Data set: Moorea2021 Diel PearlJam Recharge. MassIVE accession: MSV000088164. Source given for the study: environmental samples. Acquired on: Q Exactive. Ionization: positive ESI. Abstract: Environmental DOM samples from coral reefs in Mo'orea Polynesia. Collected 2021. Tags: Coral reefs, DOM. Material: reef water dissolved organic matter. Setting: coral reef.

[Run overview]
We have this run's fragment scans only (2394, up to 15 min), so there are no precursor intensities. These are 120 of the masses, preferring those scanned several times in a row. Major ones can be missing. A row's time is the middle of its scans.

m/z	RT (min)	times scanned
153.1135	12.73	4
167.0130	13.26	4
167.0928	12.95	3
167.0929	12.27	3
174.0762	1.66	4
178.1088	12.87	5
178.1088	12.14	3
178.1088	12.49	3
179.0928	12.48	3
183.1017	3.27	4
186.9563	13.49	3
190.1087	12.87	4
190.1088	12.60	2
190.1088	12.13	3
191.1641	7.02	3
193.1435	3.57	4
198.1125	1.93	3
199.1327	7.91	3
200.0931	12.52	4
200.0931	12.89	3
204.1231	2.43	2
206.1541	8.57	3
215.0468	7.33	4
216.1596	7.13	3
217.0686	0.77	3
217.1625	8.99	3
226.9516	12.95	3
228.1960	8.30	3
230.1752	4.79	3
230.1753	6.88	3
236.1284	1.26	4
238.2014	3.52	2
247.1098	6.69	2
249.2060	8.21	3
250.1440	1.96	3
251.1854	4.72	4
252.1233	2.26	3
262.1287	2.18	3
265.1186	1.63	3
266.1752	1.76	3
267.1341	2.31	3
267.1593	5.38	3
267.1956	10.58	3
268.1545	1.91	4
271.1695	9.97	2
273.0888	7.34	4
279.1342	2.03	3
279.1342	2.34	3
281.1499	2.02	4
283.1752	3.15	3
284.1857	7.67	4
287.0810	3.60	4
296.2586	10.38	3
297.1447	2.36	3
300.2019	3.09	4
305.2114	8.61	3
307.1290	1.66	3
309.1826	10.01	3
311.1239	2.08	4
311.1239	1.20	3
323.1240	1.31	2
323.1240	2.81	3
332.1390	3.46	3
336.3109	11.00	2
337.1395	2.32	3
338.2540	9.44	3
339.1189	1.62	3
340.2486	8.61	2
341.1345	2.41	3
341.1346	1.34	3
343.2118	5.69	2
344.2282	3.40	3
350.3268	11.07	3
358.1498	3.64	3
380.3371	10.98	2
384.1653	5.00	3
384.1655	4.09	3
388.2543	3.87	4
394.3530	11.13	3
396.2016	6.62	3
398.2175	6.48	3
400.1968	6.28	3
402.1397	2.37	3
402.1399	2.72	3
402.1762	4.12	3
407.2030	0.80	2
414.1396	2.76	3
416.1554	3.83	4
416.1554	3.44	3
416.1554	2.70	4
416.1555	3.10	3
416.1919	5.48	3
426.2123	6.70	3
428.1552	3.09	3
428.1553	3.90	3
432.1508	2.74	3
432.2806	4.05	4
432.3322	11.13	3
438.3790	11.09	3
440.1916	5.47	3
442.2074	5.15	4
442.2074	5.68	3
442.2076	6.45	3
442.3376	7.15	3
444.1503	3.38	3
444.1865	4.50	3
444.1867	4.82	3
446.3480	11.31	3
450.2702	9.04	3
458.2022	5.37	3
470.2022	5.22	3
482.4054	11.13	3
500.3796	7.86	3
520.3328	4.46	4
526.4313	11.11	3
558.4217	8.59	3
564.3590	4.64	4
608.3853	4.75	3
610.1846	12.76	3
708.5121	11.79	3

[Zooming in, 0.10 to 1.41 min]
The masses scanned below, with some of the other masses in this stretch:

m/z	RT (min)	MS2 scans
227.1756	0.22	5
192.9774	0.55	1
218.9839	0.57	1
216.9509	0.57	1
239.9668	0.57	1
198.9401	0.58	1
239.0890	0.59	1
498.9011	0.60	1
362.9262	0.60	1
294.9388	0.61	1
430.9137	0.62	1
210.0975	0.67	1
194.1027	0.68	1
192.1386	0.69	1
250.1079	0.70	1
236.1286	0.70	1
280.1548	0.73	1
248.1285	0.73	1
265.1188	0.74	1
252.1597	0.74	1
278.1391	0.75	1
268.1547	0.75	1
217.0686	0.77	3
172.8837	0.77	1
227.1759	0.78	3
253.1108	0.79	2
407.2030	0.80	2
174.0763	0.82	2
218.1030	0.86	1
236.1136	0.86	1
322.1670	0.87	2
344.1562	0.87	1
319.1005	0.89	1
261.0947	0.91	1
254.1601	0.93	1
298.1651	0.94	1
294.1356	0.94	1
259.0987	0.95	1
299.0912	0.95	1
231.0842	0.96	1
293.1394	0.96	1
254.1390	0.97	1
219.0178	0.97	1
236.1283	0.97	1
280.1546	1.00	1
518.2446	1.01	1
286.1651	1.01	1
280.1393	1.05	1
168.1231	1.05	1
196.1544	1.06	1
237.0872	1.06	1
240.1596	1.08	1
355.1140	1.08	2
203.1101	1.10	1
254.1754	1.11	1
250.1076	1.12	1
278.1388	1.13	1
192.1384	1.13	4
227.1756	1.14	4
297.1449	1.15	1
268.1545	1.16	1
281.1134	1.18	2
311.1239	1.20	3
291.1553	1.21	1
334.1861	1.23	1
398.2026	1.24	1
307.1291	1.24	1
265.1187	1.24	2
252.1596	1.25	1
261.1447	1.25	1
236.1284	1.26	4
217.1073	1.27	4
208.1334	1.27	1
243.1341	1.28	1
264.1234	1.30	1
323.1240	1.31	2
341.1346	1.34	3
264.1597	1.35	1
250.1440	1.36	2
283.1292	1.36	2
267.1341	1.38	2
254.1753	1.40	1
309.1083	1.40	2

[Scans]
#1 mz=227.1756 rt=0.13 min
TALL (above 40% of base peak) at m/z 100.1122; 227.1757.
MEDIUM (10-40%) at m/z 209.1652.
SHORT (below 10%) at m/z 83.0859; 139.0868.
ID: The ion is C12H23N2O2+.
Peaks: m/z 227.1757 precursor | m/z 209.1652 C12H21N2O+ (loss of H2O) | m/z 100.1122 C6H14N+ (loss of C6H9NO2)

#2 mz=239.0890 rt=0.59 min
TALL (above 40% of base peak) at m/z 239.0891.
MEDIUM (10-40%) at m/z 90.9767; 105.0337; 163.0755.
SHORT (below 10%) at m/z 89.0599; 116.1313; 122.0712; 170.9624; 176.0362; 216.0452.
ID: C10H16NaO5+; most likely C10H16O5 as [M+Na]+. No structure assigned. This ion alone may not settle the call.
Peaks: m/z 239.0891 precursor | m/z 163.0755 C10H11O2+ | m/z 105.0337 C7H5O+ | m/z 89.0599 C4H9O2+ (loss of C6H7NaO3)

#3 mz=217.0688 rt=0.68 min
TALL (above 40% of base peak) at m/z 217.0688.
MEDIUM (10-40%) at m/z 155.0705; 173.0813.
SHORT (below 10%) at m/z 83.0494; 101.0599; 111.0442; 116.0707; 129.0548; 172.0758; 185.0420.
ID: Best ion formula, uncertain: C7H14NaO6+. A better scan would help confirm this.

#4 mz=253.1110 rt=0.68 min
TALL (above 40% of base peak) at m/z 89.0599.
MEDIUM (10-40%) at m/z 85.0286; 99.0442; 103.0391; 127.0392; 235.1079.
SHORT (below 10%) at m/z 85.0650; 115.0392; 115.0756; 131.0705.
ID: By mass alone: 131.0705 C6H11O3+, 115.0756 C6H11O2+, 103.0391 C4H7O3+, 89.0599 C4H9O2+, 85.0650 C5H9O+. Possible markers: 89.0599 (polyethylene glycol unit). Formula candidates: C10H21O5S+, score 0.15. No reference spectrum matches.

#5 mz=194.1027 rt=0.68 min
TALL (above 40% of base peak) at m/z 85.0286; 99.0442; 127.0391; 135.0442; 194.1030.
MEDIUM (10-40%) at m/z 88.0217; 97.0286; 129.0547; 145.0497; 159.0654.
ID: C7H16NO5+; most likely C7H12O5 as [M+NH4]+. No structure assigned.
Peaks: m/z 194.1030 precursor | m/z 159.0654 C7H11O4+ (loss of H2O + NH3) | m/z 145.0497 C6H9O4+ | m/z 129.0547 C6H9O3+ | m/z 127.0391 C6H7O3+ | m/z 99.0442 C5H7O2+ | m/z 97.0286 C5H5O2+ | m/z 85.0286 C4H5O2+

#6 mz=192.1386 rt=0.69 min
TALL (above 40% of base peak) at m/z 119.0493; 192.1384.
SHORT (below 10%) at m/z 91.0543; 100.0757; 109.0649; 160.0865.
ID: The ion is C12H18NO+. Likely class: Benzene and substituted derivatives.
Peaks: m/z 192.1384 precursor | m/z 119.0493 C8H7O+ (loss of C4H11N) | m/z 100.0757 C5H10NO+ (loss of C7H8)

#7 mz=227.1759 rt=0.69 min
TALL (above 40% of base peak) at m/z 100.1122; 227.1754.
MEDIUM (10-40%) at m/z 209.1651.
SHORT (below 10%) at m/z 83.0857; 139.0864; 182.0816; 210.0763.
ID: [M+H]+ of C12H22N2O2; best candidate, uncertain: 1,8-diazacyclotetradecane-2,7-dione, O=C1CCCCC(=O)NCCCCCCN1.
Peaks: m/z 227.1754 precursor | m/z 209.1651 C12H21N2O+ (loss of H2O) | m/z 100.1122 C6H14N+ (loss of C6H9NO2)
Chance of each structure for C12H22N2O2 [M+H]+: 1,8-diazacyclotetradecane-2,7-dione, O=C1CCCCC(=O)NCCCCCCN1 0.64 | none of these 0.36

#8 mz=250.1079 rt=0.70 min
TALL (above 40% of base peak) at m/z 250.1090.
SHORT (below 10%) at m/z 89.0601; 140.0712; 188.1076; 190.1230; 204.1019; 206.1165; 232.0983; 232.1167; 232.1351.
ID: The ion is C13H16NO4+.
Peaks: m/z 250.1090 precursor | m/z 204.1019 C12H14NO2+ (loss of CH2O2) | m/z 188.1076 C12H14NO+ (loss of CH2O3) | m/z 140.0712 C7H10NO2+ (loss of C6H6O2) | m/z 89.0601 C4H9O2+ (loss of C9H7NO2)

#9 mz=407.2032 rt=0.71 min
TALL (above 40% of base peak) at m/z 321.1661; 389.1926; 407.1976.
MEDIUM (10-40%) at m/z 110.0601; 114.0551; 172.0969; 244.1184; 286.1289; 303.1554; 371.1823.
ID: Mass differences fit H2O to 389.1926, 2 H2O to 371.1823. Formula candidates: C17H31N2O9+, score 0.74. Top candidate: [M+H]+ of C17H30N2O9. If C17H31N2O9+: assigned product ions: 389.1926 C17H29N2O8+, 371.1823 C17H27N2O7+, 321.1661 C13H25N2O7+, 303.1554 C13H23N2O6+, 286.1289 C13H20NO6+, 244.1184 C11H18NO5+, 172.0969 C8H14NO3+, 114.0551 C5H8NO2+, 110.0601 C6H8NO+. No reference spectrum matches.

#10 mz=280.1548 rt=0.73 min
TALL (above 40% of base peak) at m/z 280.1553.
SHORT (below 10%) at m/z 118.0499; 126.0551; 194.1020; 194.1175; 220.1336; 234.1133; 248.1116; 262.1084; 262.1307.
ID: Best ion formula, uncertain: C15H22NO4+.
Peaks: m/z 280.1553 precursor | m/z 234.1133 C13H16NO3+ (loss of C2H6O) | m/z 220.1336 C13H18NO2+ (loss of C2H4O2) | m/z 194.1175 C11H16NO2+ (loss of C4H6O2) | m/z 126.0551 C6H8NO2+ (loss of C9H14O2) | m/z 118.0499 C4H8NO3+ (loss of C11H14O)

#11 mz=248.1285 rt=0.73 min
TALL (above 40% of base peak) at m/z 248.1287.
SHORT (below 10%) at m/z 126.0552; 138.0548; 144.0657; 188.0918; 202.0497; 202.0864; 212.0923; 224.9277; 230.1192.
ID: Best ion formula, uncertain: C14H18NO3+.
Peaks: m/z 248.1287 precursor | m/z 202.0864 C12H12NO2+ (loss of C2H6O) | m/z 144.0657 C6H10NO3+ (loss of C8H8) | m/z 138.0548 C7H8NO2+ (loss of C7H10O) | m/z 126.0552 C6H8NO2+ (loss of C8H10O)

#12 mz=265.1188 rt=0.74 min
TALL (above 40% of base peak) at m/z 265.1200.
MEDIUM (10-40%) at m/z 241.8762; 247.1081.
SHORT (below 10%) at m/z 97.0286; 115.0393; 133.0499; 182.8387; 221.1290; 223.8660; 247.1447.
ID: Mass differences fit H2O to 247.1081, CO2 to 221.1290. By mass alone: 133.0499 C5H9O4+, 115.0393 C5H7O3+, 97.0286 C5H5O2+. No confident formula. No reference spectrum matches.

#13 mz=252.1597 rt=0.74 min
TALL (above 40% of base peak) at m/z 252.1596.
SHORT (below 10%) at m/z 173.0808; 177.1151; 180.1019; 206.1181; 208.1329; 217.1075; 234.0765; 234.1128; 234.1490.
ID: Best ion formula, uncertain: C14H22NO3+.

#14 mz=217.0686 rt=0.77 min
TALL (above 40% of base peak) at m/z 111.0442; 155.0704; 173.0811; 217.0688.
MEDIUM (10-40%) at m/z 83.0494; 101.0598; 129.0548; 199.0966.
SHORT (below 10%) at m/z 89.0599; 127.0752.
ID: Best ion formula, uncertain: C7H14NaO6+. A better scan would help confirm this.

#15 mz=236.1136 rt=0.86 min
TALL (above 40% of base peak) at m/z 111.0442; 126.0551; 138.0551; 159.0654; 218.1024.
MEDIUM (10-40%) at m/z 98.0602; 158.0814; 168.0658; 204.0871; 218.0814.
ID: Likely Methyl 2-acetamido-2-deoxy-glucopyranoside, COC1OC(CO)C(O)C(O)C1NC(C)=O or a close isomer (C9H17NO6, [M+H]+).
Peaks: m/z 218.1024 C9H16NO5+ (loss of H2O) | m/z 204.0871 C8H14NO5+ (loss of CH4O) | m/z 168.0658 C8H10NO3+ | m/z 159.0654 C7H11O4+ (loss of C2H7NO2) | m/z 158.0814 C7H12NO3+ (loss of C2H6O3) | m/z 138.0551 C7H8NO2+ | m/z 126.0551 C6H8NO2+ | m/z 111.0442 C6H7O2+ | m/z 98.0602 C5H8NO+ (loss of C4H10O5)

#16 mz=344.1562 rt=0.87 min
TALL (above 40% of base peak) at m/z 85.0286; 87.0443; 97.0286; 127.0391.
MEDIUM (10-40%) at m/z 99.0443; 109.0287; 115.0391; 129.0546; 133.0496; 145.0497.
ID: C12H26NO10+; most likely C12H22O10 as [M+NH4]+. No structure assigned.
Peaks: m/z 145.0497 C6H9O4+ | m/z 133.0496 C5H9O4+ | m/z 129.0546 C6H9O3+ | m/z 127.0391 C6H7O3+ | m/z 115.0391 C5H7O3+ | m/z 109.0287 C6H5O2+ | m/z 99.0443 C5H7O2+ | m/z 97.0286 C5H5O2+ | m/z 87.0443 C4H7O2+ | m/z 85.0286 C4H5O2+

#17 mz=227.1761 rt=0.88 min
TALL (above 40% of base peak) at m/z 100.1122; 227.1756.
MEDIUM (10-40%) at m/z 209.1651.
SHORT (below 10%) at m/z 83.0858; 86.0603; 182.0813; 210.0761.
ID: [M+H]+ of C12H22N2O2; best candidate, uncertain: 1,8-diazacyclotetradecane-2,7-dione, O=C1CCCCC(=O)NCCCCCCN1.
Peaks: m/z 227.1756 precursor | m/z 209.1651 C12H21N2O+ (loss of H2O) | m/z 100.1122 C6H14N+ (loss of C6H9NO2)
Chance of each structure for C12H22N2O2 [M+H]+: 1,8-diazacyclotetradecane-2,7-dione, O=C1CCCCC(=O)NCCCCCCN1 0.64 | none of these 0.36

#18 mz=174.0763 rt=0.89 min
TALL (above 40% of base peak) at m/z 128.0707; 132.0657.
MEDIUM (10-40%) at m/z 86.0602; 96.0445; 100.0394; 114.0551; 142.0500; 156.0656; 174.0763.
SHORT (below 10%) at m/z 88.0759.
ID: C7H12NO4+; most likely C7H11NO4 as [M+H]+. No structure assigned.
Peaks: m/z 174.0763 precursor | m/z 156.0656 C7H10NO3+ (loss of H2O) | m/z 142.0500 C6H8NO3+ (loss of CH4O) | m/z 132.0657 C5H10NO3+ (loss of C2H2O) | m/z 128.0707 C6H10NO2+ (loss of CH2O2) | m/z 114.0551 C5H8NO2+ (loss of C2H4O2) | m/z 100.0394 C4H6NO2+ (loss of C3H6O2) | m/z 96.0445 C5H6NO+ (loss of C2H6O3) | m/z 88.0759 C4H10NO+ (loss of C3H2O3) | m/z 86.0602 C4H8NO+ (loss of C3H4O3)

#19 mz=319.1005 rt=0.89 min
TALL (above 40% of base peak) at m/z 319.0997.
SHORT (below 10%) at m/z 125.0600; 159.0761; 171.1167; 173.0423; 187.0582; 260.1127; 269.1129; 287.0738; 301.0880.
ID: Best ion formula, uncertain: C11H20NaO9+. This ion alone may not settle the call.

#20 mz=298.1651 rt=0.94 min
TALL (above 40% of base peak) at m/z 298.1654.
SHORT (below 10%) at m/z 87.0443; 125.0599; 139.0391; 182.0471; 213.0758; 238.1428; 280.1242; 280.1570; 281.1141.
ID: C15H24NO5+; most likely C15H23NO5 as [M+H]+. No structure assigned.
Peaks: m/z 298.1654 precursor | m/z 213.0758 C10H13O5+ (loss of C5H11N) | m/z 139.0391 C7H7O3+ (loss of C8H17NO2) | m/z 125.0599 C7H9O2+ (loss of C8H15NO3) | m/z 87.0443 C4H7O2+

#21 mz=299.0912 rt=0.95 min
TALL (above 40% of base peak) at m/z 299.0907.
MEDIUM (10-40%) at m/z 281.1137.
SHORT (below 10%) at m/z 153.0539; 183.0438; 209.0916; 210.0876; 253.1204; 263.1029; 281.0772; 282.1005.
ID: No confident formula. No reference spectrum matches.

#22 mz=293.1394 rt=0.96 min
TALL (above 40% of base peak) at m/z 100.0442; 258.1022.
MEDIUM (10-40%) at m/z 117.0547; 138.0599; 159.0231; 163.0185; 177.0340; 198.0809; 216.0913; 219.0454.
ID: Mass differences fit H2O + NH3 to 258.1022. By mass alone: 117.0547 C5H9O3+. No confident formula. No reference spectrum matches.

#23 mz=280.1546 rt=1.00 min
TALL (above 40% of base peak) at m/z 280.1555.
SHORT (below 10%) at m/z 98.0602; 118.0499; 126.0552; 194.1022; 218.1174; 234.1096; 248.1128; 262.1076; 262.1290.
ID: Best ion formula, uncertain: C15H22NO4+.
Peaks: m/z 280.1555 precursor | m/z 218.1174 C13H16NO2+ (loss of C2H6O2) | m/z 126.0552 C6H8NO2+ (loss of C9H14O2) | m/z 118.0499 C4H8NO3+ (loss of C11H14O) | m/z 98.0602 C5H8NO+ (loss of C10H14O3)

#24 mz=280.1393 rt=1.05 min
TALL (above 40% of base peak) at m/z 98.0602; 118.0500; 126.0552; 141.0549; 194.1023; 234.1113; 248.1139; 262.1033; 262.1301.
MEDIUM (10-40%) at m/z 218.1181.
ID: C11H22NO7+; most likely C11H21NO7 as [M+H]+. No structure assigned.
Peaks: m/z 248.1139 C10H18NO6+ (loss of CH4O) | m/z 194.1023 C7H16NO5+ (loss of C4H6O2) | m/z 141.0549 C7H9O3+ | m/z 126.0552 C6H8NO2+ | m/z 118.0500 C4H8NO3+ (loss of C7H14O4) | m/z 98.0602 C5H8NO+ (loss of C6H14O6)

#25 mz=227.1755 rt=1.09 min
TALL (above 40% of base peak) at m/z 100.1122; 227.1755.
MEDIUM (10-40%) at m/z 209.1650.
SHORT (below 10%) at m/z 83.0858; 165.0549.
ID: The ion is C12H23N2O2+.
Peaks: m/z 227.1755 precursor | m/z 209.1650 C12H21N2O+ (loss of H2O) | m/z 100.1122 C6H14N+ (loss of C6H9NO2)

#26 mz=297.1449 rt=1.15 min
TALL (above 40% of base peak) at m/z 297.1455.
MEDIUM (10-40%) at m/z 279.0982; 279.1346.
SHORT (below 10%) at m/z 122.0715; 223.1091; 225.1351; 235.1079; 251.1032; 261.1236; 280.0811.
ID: Mass differences fit H2O to 279.1346, 2 H2O to 261.1236, C2H6O to 251.1032. By mass alone: 122.0715 C6H8N3+. No confident formula. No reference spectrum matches.

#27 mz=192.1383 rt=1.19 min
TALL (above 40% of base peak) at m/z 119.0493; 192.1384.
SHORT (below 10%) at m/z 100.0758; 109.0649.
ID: The ion is C12H18NO+.
Peaks: m/z 192.1384 precursor | m/z 119.0493 C8H7O+ (loss of C4H11N) | m/z 100.0758 C5H10NO+ (loss of C7H8)

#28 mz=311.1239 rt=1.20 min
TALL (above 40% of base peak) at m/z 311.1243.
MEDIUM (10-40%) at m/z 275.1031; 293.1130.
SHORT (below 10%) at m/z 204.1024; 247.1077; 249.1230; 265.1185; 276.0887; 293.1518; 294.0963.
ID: C14H19N2O6+; most likely C14H18N2O6 as [M+H]+. No structure assigned.
Peaks: m/z 311.1243 precursor | m/z 293.1130 C14H17N2O5+ (loss of H2O) | m/z 275.1031 C14H15N2O4+ (loss of 2 H2O) | m/z 265.1185 C13H17N2O4+ (loss of CH2O2) | m/z 249.1230 C13H17N2O3+ (loss of CH2O3) | m/z 247.1077 C13H15N2O3+ (loss of CH2O2 + H2O) | m/z 204.1024 C12H14NO2+ (loss of C2H5NO4)

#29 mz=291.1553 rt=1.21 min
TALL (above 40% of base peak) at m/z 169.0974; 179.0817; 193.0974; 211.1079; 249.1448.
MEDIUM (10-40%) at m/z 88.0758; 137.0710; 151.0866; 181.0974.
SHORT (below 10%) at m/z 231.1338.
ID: C12H23N2O6+; most likely C12H22N2O6 as [M+H]+. No structure assigned.
Peaks: m/z 249.1448 C10H21N2O5+ (loss of C2H2O) | m/z 231.1338 C10H19N2O4+ (loss of C2H4O2) | m/z 211.1079 C10H15N2O3+ | m/z 193.0974 C10H13N2O2+ | m/z 181.0974 C9H13N2O2+ | m/z 179.0817 C9H11N2O2+ | m/z 169.0974 C8H13N2O2+ (loss of C4H10O4) | m/z 151.0866 C8H11N2O+ | m/z 137.0710 C7H9N2O+ | m/z 88.0758 C4H10NO+

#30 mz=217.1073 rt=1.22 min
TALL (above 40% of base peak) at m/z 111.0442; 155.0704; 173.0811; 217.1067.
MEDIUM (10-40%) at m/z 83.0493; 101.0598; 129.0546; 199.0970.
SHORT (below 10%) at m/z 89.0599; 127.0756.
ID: The ion is C10H17O5+.
Peaks: m/z 217.1067 precursor | m/z 199.0970 C10H15O4+ (loss of H2O) | m/z 173.0811 C8H13O4+ (loss of C2H4O) | m/z 155.0704 C8H11O3+ (loss of C2H6O2) | m/z 129.0546 C6H9O3+ (loss of C4H8O2) | m/z 127.0756 C7H11O2+ (loss of C3H6O3) | m/z 111.0442 C6H7O2+ (loss of C4H10O3) | m/z 101.0598 C5H9O2+ (loss of C5H8O3) | m/z 89.0599 C4H9O2+ (loss of C6H8O3) | m/z 83.0493 C5H7O+ (loss of C5H10O4)

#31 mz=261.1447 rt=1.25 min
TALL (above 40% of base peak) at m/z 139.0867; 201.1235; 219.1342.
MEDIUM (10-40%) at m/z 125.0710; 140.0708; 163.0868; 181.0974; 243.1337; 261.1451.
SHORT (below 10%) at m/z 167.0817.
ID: C11H21N2O5+; most likely C11H20N2O5 as [M+H]+. No structure assigned.
Peaks: m/z 261.1451 precursor | m/z 243.1337 C11H19N2O4+ (loss of H2O) | m/z 219.1342 C9H19N2O4+ (loss of C2H2O) | m/z 201.1235 C9H17N2O3+ (loss of C2H4O2) | m/z 181.0974 C9H13N2O2+ | m/z 167.0817 C8H11N2O2+ | m/z 163.0868 C9H11N2O+ | m/z 140.0708 C7H10NO2+ (loss of C4H11NO3) | m/z 139.0867 C7H11N2O+ (loss of C4H10O4) | m/z 125.0710 C6H9N2O+ (loss of C5H12O4)
Chance of each structure for C11H20N2O5 [M+H]+: pochonicine, CC(=O)NCC1C(O)C(O)C2C(O)CC(CO)N12 0.12 | none of these 0.88

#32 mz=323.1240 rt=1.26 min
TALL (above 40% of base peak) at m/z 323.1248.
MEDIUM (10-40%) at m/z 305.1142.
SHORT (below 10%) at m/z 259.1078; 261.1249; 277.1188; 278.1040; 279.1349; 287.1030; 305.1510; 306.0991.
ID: The ion is C15H19N2O6+.
Peaks: m/z 323.1248 precursor | m/z 305.1142 C15H17N2O5+ (loss of H2O) | m/z 287.1030 C15H15N2O4+ (loss of 2 H2O) | m/z 279.1349 C14H19N2O4+ (loss of CO2) | m/z 277.1188 C14H17N2O4+ (loss of CH2O2) | m/z 259.1078 C14H15N2O3+ (loss of CH2O2 + H2O)

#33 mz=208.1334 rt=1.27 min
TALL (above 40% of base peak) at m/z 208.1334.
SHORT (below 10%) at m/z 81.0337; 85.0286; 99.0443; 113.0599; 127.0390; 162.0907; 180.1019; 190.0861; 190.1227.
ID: The ion is C12H18NO2+.
Peaks: m/z 208.1334 precursor | m/z 190.1227 C12H16NO+ (loss of H2O) | m/z 180.1019 C10H14NO2+ (loss of C2H4) | m/z 162.0907 C10H12NO+ (loss of C2H6O) | m/z 113.0599 C6H9O2+ (loss of C6H9N) | m/z 99.0443 C5H7O2+ (loss of C7H11N) | m/z 85.0286 C4H5O2+ (loss of C8H13N) | m/z 81.0337 C5H5O+ (loss of C7H13NO)

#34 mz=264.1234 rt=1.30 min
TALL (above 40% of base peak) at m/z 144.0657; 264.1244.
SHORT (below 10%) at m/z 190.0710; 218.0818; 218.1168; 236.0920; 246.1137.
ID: C14H18NO4+; most likely C14H17NO4 as [M+H]+. No structure assigned.
Peaks: m/z 264.1244 precursor | m/z 246.1137 C14H16NO3+ (loss of H2O) | m/z 236.0920 C12H14NO4+ (loss of C2H4) | m/z 218.0818 C12H12NO3+ (loss of C2H6O) | m/z 144.0657 C6H10NO3+ (loss of C8H8O)
Chance of each structure for C14H17NO4 [M+H]+: 2-morpholin-4-yl-4-oxo-4-phenylbutanoic acid, O=C(CC(C(=O)O)N1CCOCC1)c1ccccc1 0.31 | none of these 0.69

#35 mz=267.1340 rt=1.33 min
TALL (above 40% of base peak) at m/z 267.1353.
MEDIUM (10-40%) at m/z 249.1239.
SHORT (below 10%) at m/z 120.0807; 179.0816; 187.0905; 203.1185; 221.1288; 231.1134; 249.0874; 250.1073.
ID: The ion is C13H19N2O4+.
Peaks: m/z 267.1353 precursor | m/z 250.1073 C13H16NO4+ (loss of NH3) | m/z 249.1239 C13H17N2O3+ (loss of H2O) | m/z 231.1134 C13H15N2O2+ (loss of 2 H2O) | m/z 221.1288 C12H17N2O2+ (loss of CH2O2) | m/z 203.1185 C12H15N2O+ (loss of CH2O2 + H2O) | m/z 179.0816 C9H11N2O2+ (loss of C4H8O2) | m/z 120.0807 C8H10N+ (loss of C5H9NO4)

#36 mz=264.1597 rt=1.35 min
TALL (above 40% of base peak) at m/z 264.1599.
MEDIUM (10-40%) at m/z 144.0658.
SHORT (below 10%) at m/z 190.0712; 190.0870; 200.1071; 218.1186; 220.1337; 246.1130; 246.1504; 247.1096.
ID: The ion is C15H22NO3+.
Peaks: m/z 264.1599 precursor | m/z 218.1186 C13H16NO2+ (loss of C2H6O) | m/z 144.0658 C6H10NO3+ (loss of C9H12)

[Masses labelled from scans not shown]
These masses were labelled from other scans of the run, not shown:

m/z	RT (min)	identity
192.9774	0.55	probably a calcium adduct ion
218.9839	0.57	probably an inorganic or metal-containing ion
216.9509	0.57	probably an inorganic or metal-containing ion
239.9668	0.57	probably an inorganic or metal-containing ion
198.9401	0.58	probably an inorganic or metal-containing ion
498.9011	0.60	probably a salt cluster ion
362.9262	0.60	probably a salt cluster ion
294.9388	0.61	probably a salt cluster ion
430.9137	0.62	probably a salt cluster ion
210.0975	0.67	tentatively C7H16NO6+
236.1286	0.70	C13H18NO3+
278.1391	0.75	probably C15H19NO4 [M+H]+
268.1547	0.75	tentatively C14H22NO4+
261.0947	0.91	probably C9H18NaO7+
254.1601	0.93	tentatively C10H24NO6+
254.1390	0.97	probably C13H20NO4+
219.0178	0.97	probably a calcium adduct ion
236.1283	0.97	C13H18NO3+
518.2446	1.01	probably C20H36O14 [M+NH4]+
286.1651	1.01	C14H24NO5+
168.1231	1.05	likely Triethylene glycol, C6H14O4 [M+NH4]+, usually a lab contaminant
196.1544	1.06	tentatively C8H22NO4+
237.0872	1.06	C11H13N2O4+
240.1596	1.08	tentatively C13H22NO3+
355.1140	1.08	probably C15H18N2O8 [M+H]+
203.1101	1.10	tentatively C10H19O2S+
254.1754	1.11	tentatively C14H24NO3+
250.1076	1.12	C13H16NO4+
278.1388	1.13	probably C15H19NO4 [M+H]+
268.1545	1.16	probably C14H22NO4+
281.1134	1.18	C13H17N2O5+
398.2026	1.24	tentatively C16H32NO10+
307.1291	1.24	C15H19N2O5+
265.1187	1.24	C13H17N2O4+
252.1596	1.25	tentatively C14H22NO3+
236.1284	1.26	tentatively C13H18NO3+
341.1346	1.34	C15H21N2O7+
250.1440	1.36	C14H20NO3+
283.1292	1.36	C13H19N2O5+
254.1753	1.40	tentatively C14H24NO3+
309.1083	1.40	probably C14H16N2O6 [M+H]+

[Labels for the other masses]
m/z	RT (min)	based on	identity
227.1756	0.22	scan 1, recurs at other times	C12H23N2O2+ (perhaps background, or a peak's tail)
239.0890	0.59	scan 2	probably C10H16O5 [M+Na]+
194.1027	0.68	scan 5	probably C7H12O5 [M+NH4]+
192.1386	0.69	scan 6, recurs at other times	C12H18NO+ (perhaps background, or a peak's tail)
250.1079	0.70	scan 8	C13H16NO4+
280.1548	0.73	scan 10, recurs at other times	tentatively C15H22NO4+ (perhaps background, or a peak's tail)
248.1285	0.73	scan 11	tentatively C14H18NO3+
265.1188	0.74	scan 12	unlabelled
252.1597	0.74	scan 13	tentatively C14H22NO3+
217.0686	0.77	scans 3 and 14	tentatively C7H14NaO6+
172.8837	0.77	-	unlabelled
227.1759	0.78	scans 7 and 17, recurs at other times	tentatively 1,8-diazacyclotetradecane-2,7-dione, C12H22N2O2 [M+H]+, usually a lab contaminant (perhaps background, or a peak's tail)
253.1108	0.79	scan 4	unlabelled
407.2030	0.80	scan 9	unlabelled
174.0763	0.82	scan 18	probably C7H11NO4 [M+H]+
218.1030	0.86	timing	probably [M+H-H2O]+ of the molecule that gives 236.1136 (likely Methyl 2-acetamido-2-deoxy-glucopyranoside or an isomer)
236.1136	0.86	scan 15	likely Methyl 2-acetamido-2-deoxy-glucopyranoside or an isomer, C9H17NO6 [M+H]+
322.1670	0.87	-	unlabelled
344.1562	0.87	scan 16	probably C12H22O10 [M+NH4]+
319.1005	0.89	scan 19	tentatively C11H20NaO9+
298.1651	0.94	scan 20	probably C15H23NO5 [M+H]+
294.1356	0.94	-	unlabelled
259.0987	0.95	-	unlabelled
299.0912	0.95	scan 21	unlabelled
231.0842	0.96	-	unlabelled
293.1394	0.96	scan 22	unlabelled
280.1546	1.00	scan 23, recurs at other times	tentatively C15H22NO4+ (perhaps background, or a peak's tail)
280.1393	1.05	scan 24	probably C11H21NO7 [M+H]+
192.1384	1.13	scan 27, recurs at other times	C12H18NO+ (perhaps background, or a peak's tail)
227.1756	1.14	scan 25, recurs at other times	C12H23N2O2+ (perhaps background, or a peak's tail)
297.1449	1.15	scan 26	unlabelled
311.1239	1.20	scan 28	probably C14H18N2O6 [M+H]+
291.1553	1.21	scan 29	probably C12H22N2O6 [M+H]+
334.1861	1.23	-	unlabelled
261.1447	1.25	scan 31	probably C11H20N2O5 [M+H]+
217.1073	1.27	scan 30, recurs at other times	C10H17O5+ (perhaps background, or a peak's tail)
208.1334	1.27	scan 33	C12H18NO2+
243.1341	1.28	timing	probably [M+H-H2O]+ of the molecule that gives 261.1447 (C11H20N2O5)
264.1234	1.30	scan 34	probably C14H17NO4 [M+H]+
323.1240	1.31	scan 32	C15H19N2O6+
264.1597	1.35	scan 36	C15H22NO3+
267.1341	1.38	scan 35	C13H19N2O4+

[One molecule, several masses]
- At 0.86 min, 2 masses probably come from one molecule, likely Methyl 2-acetamido-2-deoxy-glucopyranoside or an isomer (C9H17NO6): 236.1136 [M+H]+ and 218.1030 [M+H-H2O]+.
- At 1.25 min, 2 masses probably come from one molecule, C11H20N2O5: 261.1447 [M+H]+ and 243.1341 [M+H-H2O]+.